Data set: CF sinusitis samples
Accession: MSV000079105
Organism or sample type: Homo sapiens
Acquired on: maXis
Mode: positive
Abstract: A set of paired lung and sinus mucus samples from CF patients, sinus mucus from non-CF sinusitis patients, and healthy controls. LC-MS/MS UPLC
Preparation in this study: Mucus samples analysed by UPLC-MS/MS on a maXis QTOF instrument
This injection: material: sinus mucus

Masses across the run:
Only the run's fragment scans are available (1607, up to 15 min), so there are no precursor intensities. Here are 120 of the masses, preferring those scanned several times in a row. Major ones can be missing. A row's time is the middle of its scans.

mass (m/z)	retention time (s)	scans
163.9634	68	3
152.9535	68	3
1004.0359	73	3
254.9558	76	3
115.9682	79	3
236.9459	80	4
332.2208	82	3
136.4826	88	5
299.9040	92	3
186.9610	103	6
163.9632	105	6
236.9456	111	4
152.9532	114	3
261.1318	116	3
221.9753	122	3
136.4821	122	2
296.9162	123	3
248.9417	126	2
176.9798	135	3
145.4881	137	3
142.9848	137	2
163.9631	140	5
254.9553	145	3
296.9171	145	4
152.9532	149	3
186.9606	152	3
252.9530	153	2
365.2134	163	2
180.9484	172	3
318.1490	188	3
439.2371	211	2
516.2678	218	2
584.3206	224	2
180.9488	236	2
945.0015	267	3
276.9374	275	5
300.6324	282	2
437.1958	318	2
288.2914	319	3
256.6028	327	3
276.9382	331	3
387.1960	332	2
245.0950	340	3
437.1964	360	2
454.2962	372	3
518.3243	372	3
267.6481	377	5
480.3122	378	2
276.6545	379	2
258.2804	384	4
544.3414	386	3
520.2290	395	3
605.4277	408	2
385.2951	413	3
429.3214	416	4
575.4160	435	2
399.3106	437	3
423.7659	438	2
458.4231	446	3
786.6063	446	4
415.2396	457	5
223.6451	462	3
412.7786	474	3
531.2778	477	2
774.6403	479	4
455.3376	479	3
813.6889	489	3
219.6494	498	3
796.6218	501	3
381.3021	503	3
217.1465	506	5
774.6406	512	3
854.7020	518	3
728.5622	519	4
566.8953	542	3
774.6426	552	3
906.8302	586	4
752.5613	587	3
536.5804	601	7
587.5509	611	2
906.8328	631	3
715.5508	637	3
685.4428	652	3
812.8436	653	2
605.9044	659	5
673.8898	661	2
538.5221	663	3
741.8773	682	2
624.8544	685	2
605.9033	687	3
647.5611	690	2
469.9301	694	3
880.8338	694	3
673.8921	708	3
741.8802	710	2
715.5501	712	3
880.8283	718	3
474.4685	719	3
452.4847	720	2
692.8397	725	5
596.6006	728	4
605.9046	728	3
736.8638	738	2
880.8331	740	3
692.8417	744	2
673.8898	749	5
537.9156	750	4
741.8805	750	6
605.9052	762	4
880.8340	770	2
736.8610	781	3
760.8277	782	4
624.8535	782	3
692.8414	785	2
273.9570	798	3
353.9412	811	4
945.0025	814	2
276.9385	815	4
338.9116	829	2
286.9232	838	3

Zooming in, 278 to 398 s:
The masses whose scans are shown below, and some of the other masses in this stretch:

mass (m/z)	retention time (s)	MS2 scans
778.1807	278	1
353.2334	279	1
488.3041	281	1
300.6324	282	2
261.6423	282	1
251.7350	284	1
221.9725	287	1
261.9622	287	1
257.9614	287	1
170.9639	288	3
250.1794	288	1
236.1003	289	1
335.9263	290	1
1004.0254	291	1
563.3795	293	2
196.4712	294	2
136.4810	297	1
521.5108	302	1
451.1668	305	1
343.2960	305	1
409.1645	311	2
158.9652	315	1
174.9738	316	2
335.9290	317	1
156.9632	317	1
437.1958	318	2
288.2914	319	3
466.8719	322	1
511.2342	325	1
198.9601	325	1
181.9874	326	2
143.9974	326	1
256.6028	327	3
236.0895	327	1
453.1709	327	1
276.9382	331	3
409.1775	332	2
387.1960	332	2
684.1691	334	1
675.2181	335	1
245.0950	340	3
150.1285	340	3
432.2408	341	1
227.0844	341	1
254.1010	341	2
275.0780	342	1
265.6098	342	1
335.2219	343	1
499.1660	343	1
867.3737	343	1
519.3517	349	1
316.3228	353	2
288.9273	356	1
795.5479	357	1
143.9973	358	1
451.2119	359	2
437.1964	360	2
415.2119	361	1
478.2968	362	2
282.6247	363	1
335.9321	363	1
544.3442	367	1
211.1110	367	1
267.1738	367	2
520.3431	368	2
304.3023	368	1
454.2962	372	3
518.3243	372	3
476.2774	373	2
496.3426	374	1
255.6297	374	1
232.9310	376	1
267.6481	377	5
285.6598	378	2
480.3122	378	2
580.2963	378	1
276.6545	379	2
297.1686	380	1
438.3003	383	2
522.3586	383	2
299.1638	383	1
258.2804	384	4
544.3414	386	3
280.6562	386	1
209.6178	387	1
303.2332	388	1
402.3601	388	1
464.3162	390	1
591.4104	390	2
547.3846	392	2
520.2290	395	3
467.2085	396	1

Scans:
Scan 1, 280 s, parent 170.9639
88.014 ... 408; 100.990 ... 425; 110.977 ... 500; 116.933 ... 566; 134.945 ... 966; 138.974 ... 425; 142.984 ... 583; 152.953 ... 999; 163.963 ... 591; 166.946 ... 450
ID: Likely inorganic or metal-containing ion.

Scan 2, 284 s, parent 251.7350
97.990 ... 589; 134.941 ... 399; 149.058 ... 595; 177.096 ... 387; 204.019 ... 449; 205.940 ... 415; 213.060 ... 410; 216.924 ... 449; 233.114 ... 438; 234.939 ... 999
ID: Likely inorganic or metal-containing ion.

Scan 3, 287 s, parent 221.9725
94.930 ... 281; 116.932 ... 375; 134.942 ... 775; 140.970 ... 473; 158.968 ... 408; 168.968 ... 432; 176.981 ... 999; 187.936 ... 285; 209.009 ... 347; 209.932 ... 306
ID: Likely inorganic or metal-containing ion.

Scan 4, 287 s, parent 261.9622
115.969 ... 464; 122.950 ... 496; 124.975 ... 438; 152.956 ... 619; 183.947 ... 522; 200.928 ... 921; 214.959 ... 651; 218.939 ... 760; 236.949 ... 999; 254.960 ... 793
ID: Likely inorganic or metal-containing ion.

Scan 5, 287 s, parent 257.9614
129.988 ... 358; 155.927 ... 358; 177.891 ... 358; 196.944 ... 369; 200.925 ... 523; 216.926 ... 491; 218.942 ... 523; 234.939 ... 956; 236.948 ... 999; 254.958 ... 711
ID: Likely inorganic or metal-containing ion.

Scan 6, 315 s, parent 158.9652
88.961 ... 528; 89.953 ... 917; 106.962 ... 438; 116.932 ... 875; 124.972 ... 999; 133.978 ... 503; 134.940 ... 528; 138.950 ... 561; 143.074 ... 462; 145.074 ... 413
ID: Likely salt cluster ion.

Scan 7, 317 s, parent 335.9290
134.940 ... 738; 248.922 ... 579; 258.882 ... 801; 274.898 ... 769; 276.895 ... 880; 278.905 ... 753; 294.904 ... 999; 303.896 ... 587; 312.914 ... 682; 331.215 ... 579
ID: Likely inorganic or metal-containing ion.

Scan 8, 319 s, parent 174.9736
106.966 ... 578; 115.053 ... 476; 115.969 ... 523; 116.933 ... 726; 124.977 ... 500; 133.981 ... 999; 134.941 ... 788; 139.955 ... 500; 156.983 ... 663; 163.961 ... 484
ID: Likely inorganic or metal-containing ion.

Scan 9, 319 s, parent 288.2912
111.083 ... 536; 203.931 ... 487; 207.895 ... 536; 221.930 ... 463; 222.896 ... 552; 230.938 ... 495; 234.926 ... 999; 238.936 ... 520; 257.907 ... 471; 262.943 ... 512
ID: Ion formula probably C17H38NO2+. Some main peaks are unassigned, so the spectrum may be mixed.

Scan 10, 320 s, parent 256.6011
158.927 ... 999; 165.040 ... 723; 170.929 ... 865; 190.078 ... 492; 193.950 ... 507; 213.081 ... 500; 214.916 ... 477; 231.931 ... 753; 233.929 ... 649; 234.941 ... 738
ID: Likely inorganic or metal-containing ion.

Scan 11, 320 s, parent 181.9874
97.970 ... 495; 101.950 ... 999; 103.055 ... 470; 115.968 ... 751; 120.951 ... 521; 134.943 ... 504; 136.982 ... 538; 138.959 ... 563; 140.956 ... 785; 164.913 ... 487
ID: Likely inorganic or metal-containing ion.

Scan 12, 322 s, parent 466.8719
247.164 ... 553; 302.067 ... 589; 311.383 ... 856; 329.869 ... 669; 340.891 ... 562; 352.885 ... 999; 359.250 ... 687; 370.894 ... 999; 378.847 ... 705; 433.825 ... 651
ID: Likely inorganic or metal-containing ion.

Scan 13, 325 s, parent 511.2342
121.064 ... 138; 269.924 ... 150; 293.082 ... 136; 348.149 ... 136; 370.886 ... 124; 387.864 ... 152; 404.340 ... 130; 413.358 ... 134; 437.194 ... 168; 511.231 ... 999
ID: Ion formula probably C27H36NaO8+. Some main peaks are unassigned, so the spectrum may be mixed.

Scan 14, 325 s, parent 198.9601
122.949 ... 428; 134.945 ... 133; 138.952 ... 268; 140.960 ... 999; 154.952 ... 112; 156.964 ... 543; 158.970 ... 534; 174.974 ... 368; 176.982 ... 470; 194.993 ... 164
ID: Likely inorganic or metal-containing ion.

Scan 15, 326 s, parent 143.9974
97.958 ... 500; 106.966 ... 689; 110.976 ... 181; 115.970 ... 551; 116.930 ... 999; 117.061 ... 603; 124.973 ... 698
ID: Likely inorganic or metal-containing ion.

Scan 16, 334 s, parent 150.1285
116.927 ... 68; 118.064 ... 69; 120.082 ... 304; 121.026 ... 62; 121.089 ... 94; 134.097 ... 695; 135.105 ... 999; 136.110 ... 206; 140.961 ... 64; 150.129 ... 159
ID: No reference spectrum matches. Tentative formulas, best first: C10H16N+ 0.58. The first would be C10H15N as [M+H]+. Under C10H16N+: assigned product ions: 134.097 C9H12N+, 120.082 C8H10N+.

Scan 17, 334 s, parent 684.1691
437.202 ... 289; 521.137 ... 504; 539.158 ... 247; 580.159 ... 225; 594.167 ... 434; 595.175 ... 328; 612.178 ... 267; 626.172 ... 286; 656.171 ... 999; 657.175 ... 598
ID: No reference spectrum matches. Formula: undetermined. Neutral losses: CO to 656.171.

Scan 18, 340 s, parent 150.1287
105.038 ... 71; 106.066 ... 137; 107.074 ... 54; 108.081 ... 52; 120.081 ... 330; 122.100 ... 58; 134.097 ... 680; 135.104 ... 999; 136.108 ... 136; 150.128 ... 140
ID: The ion is C10H16N+. Class: Pyridines and derivatives.
Peak assignments: 150.128 = C10H16N+ (precursor); 135.104 = C9H13N+•; 134.097 = C9H12N+; 120.081 = C8H10N+; 108.081 = C7H10N+; 106.066 = C7H8N+

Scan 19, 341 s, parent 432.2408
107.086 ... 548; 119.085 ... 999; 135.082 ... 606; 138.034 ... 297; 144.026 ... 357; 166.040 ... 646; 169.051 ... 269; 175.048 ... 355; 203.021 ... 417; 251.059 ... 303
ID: Ion formula probably C24H34NO6+. Some main peaks are unassigned, so the spectrum may be mixed.

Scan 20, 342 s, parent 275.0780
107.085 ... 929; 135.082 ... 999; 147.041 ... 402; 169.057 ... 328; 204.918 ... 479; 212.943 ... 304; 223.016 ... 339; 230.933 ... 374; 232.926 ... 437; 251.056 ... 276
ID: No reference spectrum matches. Formula: undetermined.

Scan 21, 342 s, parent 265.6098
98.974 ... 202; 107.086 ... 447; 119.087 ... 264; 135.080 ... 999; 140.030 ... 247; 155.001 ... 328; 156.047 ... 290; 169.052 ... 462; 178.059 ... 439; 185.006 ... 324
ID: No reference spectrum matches. Formula: undetermined.

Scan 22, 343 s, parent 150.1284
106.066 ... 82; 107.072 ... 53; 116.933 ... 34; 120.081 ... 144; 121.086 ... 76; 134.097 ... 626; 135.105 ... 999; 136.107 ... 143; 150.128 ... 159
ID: The ion is C10H16N+. Class: Pyridines and derivatives.
Peak assignments: 150.128 = C10H16N+ (precursor); 135.105 = C9H13N+•; 134.097 = C9H12N+; 120.081 = C8H10N+; 106.066 = C7H8N+

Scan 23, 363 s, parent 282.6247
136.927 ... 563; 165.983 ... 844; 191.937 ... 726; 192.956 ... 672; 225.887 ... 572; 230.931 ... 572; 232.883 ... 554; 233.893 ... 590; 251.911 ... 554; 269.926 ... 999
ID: Likely inorganic or metal-containing ion.

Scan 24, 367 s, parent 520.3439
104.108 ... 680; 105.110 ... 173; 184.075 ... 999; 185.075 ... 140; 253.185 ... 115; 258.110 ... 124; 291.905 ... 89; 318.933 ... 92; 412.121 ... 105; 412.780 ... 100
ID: Lipid: LPC 18:2 (C26H50NO7P, [M+H]+).
Peak assignments: 184.075 = C5H15NO4P+; 104.108 = C5H14NO+

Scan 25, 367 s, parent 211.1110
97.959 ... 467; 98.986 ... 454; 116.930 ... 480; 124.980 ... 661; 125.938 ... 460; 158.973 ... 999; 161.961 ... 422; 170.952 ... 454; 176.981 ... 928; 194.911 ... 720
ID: Ion formula probably C8H20O4P+. Some main peaks are unassigned, so the spectrum may be mixed.

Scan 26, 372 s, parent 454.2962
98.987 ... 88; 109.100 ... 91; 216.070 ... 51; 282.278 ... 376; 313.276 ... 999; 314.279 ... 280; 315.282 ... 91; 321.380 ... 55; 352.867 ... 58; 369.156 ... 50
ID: Fragments are those of a lysophosphatidylethanolamine. Mass fits LPE 16:0, C21H44NO7P, as [M+H]+.
Peak assignments: 313.276 = C19H37O3+

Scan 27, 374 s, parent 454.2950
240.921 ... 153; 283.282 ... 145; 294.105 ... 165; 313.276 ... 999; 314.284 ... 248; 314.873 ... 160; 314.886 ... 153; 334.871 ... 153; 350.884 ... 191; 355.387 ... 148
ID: Fragments are those of a lysophosphatidylethanolamine. Mass fits LPE 16:0, C21H44NO7P, as [M+H]+.
Peak assignments: 313.276 = C19H37O3+

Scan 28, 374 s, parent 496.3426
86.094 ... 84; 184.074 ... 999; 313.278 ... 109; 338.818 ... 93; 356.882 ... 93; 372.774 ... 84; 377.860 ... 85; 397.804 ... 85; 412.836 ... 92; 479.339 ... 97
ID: The ion is C24H51NO7P+. Class: Glycerophospholipids.
Peak assignments: 313.278 = C22H35N+•; 184.074 = C5H15NO4P+

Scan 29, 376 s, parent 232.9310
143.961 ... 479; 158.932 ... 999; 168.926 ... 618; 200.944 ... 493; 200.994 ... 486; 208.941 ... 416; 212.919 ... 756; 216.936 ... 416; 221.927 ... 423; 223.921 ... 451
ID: Likely inorganic or metal-containing ion.

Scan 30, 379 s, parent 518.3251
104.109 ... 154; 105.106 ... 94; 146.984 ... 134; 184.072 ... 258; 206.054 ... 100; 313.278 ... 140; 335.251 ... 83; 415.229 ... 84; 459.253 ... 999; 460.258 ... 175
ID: Probably LPC 16:0, C24H50NO7P, as [M+Na]+.
Peak assignments: 459.253 = C21H41NaO7P+; 313.278 = C22H35N+•

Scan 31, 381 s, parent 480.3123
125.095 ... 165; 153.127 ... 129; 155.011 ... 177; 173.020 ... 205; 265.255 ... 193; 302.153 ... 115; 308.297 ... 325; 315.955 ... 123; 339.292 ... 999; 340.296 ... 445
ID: lysophosphatidylethanolamine; LPE 18:1; C23H46NO7P; [M+H]+.
Peak assignments: 339.292 = C21H39O3+; 308.297 = C20H38NO+; 265.255 = C18H33O+; 155.011 = C3H8O5P+

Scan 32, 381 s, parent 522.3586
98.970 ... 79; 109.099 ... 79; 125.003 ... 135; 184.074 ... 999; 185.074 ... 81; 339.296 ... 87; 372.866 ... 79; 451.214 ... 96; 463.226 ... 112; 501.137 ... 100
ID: The ion is C26H53NO7P+. Class: Glycerophospholipids.
Peak assignments: 184.074 = C5H15NO4P+

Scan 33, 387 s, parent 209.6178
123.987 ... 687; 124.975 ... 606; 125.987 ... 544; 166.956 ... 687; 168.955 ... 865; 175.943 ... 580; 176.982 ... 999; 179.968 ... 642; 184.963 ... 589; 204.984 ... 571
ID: Likely inorganic or metal-containing ion.

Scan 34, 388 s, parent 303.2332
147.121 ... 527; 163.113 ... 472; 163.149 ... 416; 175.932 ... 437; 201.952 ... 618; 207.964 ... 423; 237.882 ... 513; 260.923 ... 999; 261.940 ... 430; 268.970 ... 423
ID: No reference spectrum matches. Formula: undetermined.

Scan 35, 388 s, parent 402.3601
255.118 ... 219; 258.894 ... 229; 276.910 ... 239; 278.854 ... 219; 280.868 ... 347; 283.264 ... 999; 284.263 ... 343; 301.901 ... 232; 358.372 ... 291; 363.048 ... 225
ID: Ion formula probably C23H48NO4+. Some main peaks are unassigned, so the spectrum may be mixed.

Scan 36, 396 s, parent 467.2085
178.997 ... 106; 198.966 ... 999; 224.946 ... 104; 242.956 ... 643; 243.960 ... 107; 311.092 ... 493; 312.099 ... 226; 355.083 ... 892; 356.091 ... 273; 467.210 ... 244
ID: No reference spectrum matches. Tentative formulas, best first: C19H35N2O9S+ 0.11.

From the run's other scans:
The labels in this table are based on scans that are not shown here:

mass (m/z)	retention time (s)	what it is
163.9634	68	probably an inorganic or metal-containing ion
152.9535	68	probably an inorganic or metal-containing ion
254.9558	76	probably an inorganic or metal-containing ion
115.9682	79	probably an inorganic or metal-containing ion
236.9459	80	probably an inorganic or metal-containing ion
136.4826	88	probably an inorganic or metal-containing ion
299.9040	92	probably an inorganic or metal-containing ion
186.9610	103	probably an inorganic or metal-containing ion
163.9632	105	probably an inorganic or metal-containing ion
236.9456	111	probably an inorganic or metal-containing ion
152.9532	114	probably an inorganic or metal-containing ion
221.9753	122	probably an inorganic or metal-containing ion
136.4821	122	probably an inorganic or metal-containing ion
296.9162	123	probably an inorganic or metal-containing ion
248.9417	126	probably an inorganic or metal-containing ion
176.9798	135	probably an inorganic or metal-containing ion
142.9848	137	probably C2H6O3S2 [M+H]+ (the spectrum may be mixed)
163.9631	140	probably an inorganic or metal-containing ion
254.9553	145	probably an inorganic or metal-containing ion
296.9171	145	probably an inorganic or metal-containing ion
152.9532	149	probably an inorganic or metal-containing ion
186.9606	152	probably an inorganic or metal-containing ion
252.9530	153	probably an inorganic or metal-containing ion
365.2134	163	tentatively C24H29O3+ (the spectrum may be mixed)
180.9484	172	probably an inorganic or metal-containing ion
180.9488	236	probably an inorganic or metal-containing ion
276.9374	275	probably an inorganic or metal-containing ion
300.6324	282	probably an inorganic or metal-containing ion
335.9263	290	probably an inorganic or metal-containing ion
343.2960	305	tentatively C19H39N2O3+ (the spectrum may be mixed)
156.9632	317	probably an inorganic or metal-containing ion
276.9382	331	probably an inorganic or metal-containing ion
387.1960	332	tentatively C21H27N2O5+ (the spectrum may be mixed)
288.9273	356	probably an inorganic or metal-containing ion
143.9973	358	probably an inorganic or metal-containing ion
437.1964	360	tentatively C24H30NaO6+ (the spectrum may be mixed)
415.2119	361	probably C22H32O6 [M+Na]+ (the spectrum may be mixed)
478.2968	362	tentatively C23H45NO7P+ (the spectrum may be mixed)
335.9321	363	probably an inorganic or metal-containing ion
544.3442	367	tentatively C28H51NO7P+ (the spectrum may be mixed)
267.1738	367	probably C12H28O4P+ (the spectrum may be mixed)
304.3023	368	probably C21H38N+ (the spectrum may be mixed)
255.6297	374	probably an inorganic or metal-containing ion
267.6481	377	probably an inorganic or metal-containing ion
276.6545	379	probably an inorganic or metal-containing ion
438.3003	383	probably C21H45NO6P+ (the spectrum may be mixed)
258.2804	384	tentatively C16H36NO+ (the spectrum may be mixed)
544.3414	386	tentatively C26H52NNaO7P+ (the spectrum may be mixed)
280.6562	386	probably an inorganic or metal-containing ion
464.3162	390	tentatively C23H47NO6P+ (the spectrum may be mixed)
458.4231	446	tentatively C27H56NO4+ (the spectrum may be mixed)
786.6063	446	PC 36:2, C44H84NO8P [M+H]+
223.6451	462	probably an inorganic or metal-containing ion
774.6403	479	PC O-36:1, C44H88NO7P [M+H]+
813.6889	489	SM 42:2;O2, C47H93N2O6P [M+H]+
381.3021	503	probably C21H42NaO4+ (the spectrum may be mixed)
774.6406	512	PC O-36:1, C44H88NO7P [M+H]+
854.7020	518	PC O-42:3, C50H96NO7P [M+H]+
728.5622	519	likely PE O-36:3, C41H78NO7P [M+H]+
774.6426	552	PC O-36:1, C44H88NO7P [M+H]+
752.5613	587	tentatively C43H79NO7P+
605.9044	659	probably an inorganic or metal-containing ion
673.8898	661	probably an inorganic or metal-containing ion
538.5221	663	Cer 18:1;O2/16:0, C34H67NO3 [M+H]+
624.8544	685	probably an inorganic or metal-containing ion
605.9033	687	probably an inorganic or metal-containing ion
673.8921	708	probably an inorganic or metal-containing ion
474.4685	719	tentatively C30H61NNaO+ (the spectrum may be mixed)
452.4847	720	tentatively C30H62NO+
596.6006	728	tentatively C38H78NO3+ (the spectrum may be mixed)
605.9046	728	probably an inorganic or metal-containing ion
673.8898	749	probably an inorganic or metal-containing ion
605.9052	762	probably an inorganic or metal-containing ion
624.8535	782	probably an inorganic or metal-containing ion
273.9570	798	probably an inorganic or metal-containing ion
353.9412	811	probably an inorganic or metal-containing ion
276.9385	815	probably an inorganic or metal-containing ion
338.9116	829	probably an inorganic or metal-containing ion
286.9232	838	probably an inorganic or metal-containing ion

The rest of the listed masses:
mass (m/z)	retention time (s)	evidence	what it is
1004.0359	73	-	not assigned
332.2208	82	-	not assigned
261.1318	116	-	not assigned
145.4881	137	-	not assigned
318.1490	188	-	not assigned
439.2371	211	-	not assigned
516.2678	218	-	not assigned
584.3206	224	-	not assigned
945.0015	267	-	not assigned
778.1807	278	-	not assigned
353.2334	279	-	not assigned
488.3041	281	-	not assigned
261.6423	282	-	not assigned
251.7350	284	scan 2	probably an inorganic or metal-containing ion
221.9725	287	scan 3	probably an inorganic or metal-containing ion
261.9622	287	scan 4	probably an inorganic or metal-containing ion
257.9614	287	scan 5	probably an inorganic or metal-containing ion
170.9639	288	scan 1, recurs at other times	probably an inorganic or metal-containing ion (perhaps background, or a peak's tail)
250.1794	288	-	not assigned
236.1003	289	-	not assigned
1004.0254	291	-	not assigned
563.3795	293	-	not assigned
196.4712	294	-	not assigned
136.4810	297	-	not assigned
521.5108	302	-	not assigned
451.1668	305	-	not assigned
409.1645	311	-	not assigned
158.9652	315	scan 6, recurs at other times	probably a salt cluster ion (perhaps background, or a peak's tail)
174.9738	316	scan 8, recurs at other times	probably an inorganic or metal-containing ion (perhaps background, or a peak's tail)
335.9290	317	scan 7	probably an inorganic or metal-containing ion
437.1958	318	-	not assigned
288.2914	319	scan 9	tentatively C17H38NO2+ (the spectrum may be mixed)
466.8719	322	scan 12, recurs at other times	probably an inorganic or metal-containing ion (perhaps background, or a peak's tail)
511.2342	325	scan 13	tentatively C27H36NaO8+ (the spectrum may be mixed)
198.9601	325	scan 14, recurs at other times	probably an inorganic or metal-containing ion (perhaps background, or a peak's tail)
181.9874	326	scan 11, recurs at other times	probably an inorganic or metal-containing ion (perhaps background, or a peak's tail)
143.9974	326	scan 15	probably an inorganic or metal-containing ion
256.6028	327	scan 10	probably an inorganic or metal-containing ion
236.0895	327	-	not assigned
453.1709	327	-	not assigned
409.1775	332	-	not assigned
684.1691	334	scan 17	not assigned
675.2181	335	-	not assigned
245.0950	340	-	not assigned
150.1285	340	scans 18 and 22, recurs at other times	C10H16N+ (perhaps background, or a peak's tail)
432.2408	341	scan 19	tentatively C24H34NO6+ (the spectrum may be mixed)
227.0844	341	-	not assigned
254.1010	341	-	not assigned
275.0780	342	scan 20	not assigned
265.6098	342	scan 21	not assigned
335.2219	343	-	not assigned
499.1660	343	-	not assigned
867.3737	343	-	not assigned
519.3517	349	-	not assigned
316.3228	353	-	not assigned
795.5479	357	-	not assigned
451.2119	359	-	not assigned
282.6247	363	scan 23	probably an inorganic or metal-containing ion
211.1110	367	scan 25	tentatively C8H20O4P+ (the spectrum may be mixed)
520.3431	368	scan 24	LPC 18:2, C26H50NO7P [M+H]+
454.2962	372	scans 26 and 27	LPE 16:0, C21H44NO7P [M+H]+
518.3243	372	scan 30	likely LPC 16:0, C24H50NO7P [M+Na]+
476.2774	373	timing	probably [M+Na]+ of the molecule that gives 454.2962 (LPE 16:0)
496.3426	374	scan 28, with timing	probably [M+H]+ of the molecule that gives 518.3243 (likely LPC 16:0)
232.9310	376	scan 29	probably an inorganic or metal-containing ion
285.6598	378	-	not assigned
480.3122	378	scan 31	LPE 18:1, C23H46NO7P [M+H]+
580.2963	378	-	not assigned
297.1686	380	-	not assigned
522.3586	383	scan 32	C26H53NO7P+
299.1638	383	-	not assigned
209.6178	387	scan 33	probably an inorganic or metal-containing ion
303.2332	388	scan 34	not assigned
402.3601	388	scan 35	tentatively C23H48NO4+ (the spectrum may be mixed)
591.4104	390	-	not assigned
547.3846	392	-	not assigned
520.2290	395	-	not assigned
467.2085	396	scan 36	not assigned
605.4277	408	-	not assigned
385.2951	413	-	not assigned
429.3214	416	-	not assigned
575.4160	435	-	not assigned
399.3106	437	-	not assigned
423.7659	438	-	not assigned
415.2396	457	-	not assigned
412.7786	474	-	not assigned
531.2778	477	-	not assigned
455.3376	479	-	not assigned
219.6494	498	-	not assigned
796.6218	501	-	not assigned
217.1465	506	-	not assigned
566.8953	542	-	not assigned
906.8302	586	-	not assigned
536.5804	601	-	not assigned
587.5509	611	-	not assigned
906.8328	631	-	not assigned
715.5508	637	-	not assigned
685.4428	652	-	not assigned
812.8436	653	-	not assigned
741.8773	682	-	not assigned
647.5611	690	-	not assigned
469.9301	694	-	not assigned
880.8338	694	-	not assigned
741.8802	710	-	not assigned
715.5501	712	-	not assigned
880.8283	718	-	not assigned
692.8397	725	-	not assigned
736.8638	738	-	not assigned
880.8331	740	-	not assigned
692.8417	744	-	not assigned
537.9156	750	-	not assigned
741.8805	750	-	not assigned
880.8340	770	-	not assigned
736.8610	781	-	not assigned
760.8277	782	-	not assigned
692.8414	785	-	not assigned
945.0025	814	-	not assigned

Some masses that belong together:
- At 372 s, 2 masses probably come from one molecule, LPE 16:0 (C21H44NO7P): 454.2962 [M+H]+ and 476.2774 [M+Na]+.
- At 372 s, 2 masses probably come from one molecule, likely LPC 16:0 (C24H50NO7P): 518.3243 [M+Na]+ and 496.3426 [M+H]+.